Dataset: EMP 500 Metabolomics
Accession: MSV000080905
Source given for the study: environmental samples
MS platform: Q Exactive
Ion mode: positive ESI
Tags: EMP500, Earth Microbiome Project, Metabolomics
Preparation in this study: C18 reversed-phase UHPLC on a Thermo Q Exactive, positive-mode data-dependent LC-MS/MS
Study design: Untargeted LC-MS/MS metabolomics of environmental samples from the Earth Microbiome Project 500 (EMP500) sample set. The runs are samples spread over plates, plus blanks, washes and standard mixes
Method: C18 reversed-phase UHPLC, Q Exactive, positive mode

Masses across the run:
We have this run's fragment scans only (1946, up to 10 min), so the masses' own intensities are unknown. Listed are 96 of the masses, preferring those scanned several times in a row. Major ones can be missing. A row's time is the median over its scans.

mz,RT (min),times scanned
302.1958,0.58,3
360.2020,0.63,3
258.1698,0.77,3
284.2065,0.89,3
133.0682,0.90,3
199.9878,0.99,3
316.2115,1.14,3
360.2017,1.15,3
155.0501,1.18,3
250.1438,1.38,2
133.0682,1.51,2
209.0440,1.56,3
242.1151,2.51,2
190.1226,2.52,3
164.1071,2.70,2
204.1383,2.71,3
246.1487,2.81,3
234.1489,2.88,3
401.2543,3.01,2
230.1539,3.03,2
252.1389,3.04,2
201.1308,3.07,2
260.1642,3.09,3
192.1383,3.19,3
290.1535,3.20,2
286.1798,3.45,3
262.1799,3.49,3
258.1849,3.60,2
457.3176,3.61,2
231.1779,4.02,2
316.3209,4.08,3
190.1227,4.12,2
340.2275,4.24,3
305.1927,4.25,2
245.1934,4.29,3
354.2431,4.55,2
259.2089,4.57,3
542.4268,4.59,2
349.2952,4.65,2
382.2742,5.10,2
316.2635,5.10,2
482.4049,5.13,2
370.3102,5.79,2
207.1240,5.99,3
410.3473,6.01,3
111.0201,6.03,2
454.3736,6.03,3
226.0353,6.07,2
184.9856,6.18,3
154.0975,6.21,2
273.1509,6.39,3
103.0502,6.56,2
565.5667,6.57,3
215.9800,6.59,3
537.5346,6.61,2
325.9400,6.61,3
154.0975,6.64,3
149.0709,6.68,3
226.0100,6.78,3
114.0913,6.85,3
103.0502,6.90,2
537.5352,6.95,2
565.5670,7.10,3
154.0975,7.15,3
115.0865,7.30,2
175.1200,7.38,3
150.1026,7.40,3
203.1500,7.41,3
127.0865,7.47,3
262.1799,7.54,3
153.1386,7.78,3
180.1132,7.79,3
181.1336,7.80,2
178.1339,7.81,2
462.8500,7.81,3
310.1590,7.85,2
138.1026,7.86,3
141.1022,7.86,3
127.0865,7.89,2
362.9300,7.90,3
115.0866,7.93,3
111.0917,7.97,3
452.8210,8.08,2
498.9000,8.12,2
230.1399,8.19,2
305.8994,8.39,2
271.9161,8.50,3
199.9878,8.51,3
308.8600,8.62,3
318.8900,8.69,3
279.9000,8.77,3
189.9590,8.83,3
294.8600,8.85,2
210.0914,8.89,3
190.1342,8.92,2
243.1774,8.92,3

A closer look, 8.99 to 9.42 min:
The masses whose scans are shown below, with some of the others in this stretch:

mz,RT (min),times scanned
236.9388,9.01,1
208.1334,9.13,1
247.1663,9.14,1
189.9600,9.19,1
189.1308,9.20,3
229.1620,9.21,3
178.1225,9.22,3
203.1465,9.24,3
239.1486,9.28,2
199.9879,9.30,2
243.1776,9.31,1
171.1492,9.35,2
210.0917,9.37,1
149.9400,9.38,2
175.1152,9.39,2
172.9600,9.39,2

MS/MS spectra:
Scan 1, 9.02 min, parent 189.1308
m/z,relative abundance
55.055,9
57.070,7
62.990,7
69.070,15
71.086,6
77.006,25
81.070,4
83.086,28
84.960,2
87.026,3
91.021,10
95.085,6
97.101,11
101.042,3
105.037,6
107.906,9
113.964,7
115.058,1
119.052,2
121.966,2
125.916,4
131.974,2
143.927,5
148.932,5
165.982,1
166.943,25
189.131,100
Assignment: Likely formula C10H20OS ([M+H]+, ion C10H21OS+). Estimated probability 0.73.
Fragment ions:
m/z 55.055 C4H7+
m/z 57.070 C4H9+
m/z 62.990 CH3OS+
m/z 69.070 C5H9+
m/z 71.086 C5H11+
m/z 77.006 C2H5OS+
m/z 81.070 C6H9+
m/z 83.086 C6H11+
m/z 87.026 C4H7S+
m/z 91.021 C3H7OS+ (C7H14 lost)
m/z 95.085 C7H11+
m/z 97.101 C7H13+ (C3H8OS lost)
m/z 101.042 C5H9S+ (C5H12O lost)
m/z 105.037 C4H9OS+ (C6H12 lost)
m/z 115.058 C6H11S+ (C4H10O lost)
m/z 119.052 C5H11OS+ (C5H10 lost)
m/z 189.131 precursor

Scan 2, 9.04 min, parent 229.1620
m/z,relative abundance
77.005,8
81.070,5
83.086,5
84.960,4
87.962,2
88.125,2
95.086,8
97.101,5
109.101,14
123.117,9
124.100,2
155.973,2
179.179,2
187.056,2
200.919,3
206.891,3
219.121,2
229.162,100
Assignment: Likely formula C13H24OS ([M+H]+, ion C13H25OS+). Estimated probability 0.81.
Fragment ions:
m/z 77.005 C2H5OS+
m/z 81.070 C6H9+
m/z 83.086 C6H11+
m/z 95.086 C7H11+
m/z 97.101 C7H13+
m/z 109.101 C8H13+
m/z 123.117 C9H15+
m/z 179.179 C13H23+ (H2OS lost)
m/z 229.162 precursor

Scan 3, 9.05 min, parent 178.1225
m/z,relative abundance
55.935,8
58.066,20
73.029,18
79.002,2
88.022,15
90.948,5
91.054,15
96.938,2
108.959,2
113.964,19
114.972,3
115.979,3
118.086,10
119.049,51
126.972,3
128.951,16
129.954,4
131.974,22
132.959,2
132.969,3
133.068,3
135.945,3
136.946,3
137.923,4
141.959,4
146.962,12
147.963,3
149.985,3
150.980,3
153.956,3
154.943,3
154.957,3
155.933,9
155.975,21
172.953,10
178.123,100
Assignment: Composition C11H16NO+; not identified further.

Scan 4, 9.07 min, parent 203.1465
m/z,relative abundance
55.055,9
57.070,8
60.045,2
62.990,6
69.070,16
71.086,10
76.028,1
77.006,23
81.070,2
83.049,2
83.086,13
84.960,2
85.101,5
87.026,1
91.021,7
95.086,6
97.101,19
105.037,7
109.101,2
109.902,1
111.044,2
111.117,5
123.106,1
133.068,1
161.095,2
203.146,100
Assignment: Likely formula C11H22OS ([M+H]+, ion C11H23OS+). Estimated probability 0.75.
Fragment ions:
m/z 55.055 C4H7+
m/z 57.070 C4H9+
m/z 62.990 CH3OS+
m/z 69.070 C5H9+
m/z 71.086 C5H11+
m/z 77.006 C2H5OS+
m/z 81.070 C6H9+
m/z 83.049 C5H7O+
m/z 83.086 C6H11+
m/z 85.101 C6H13+
m/z 87.026 C4H7S+
m/z 91.021 C3H7OS+
m/z 95.086 C7H11+
m/z 97.101 C7H13+
m/z 105.037 C4H9OS+ (C7H14 lost)
m/z 109.101 C8H13+
m/z 111.117 C8H15+ (C3H8OS lost)
m/z 133.068 C6H13OS+ (C5H10 lost)
m/z 203.146 precursor

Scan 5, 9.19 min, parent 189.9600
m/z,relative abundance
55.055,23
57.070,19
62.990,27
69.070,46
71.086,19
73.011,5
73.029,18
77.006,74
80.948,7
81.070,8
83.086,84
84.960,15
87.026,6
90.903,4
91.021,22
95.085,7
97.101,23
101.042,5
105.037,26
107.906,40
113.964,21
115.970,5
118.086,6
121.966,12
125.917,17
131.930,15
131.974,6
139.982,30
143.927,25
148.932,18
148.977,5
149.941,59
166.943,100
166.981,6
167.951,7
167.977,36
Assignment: Likely inorganic or metal-containing ion. A better scan would help confirm this. Estimated probability 0.78.

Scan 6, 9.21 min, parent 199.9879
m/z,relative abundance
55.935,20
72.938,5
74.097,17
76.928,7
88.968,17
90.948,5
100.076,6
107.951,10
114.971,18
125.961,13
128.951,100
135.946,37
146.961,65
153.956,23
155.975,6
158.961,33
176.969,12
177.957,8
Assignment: Likely inorganic or metal-containing ion. Estimated probability 0.80.

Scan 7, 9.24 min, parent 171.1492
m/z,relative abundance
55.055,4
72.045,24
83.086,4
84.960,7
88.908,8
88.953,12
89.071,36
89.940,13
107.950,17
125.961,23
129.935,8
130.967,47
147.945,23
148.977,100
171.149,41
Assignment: Ion formula probably C9H19N2O+. Some main peaks are unassigned, so the spectrum may be mixed.

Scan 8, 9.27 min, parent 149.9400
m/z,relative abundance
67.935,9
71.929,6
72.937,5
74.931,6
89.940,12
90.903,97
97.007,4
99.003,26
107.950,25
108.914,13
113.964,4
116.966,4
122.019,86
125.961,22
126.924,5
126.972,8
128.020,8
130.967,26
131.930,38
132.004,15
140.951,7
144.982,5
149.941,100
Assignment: Likely inorganic or metal-containing ion. Estimated probability 0.80.

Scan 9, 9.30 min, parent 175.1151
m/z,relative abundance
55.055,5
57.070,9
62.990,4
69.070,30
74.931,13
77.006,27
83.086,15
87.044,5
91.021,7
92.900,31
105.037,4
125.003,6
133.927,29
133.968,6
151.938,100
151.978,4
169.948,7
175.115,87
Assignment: Ion formula probably C9H19OS+. Some main peaks are unassigned, so the spectrum may be mixed.

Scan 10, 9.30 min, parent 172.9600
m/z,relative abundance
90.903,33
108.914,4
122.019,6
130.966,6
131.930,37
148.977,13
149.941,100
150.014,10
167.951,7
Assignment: Likely inorganic or metal-containing ion. Estimated probability 0.80.

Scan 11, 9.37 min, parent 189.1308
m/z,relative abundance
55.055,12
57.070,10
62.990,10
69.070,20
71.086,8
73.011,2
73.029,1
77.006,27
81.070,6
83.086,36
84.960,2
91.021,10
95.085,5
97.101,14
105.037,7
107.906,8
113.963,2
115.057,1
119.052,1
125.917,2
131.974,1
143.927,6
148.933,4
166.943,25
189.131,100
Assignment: Likely formula C10H20OS ([M+H]+, ion C10H21OS+). Estimated probability 0.73.
Fragment ions:
m/z 55.055 C4H7+
m/z 57.070 C4H9+
m/z 62.990 CH3OS+
m/z 69.070 C5H9+
m/z 71.086 C5H11+
m/z 73.011 C3H5S+
m/z 77.006 C2H5OS+
m/z 81.070 C6H9+
m/z 83.086 C6H11+
m/z 91.021 C3H7OS+ (C7H14 lost)
m/z 95.085 C7H11+
m/z 97.101 C7H13+ (C3H8OS lost)
m/z 105.037 C4H9OS+ (C6H12 lost)
m/z 115.057 C6H11S+ (C4H10O lost)
m/z 119.052 C5H11OS+ (C5H10 lost)
m/z 189.131 precursor

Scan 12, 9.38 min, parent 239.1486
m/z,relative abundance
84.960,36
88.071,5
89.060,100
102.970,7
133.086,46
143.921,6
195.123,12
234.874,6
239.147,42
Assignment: [M+H]+ of C10H22O6; probably pentaethylene glycol, OCCOCCOCCOCCOCCO or a near isomer. Estimated probability 0.81.
Structure candidates for C10H22O6 [M+H]+, most likely first:
pentaethylene glycol, OCCOCCOCCOCCOCCO 42%
not listed 58%
Fragment ions:
m/z 89.060 C4H9O2+
m/z 133.086 C6H13O3+
m/z 195.123 C8H19O5+ (C2H4O lost)
m/z 239.147 precursor

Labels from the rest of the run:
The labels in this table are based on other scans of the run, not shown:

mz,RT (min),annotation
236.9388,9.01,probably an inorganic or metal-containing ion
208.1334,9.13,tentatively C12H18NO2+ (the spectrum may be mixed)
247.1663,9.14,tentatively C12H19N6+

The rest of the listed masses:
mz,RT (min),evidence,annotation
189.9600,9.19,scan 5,probably an inorganic or metal-containing ion
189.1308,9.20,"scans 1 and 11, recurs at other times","probably C10H20OS [M+H]+ (perhaps background, or a peak's tail)"
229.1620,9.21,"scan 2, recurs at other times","probably C13H24OS [M+H]+ (perhaps background, or a peak's tail)"
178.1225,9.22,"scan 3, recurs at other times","probably C11H16NO+ (perhaps background, or a peak's tail)"
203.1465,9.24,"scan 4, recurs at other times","probably C11H22OS [M+H]+ (perhaps background, or a peak's tail)"
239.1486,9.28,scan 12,"likely pentaethylene glycol or an isomer, C10H22O6 [M+H]+, usually a lab contaminant"
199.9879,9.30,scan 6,probably an inorganic or metal-containing ion
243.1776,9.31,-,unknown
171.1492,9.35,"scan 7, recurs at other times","tentatively C9H19N2O+ (the spectrum may be mixed) (perhaps background, or a peak's tail)"
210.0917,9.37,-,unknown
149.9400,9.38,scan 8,probably an inorganic or metal-containing ion
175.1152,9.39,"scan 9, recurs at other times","tentatively C9H19OS+ (the spectrum may be mixed) (perhaps background, or a peak's tail)"
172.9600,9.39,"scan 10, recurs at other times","probably an inorganic or metal-containing ion (perhaps background, or a peak's tail)"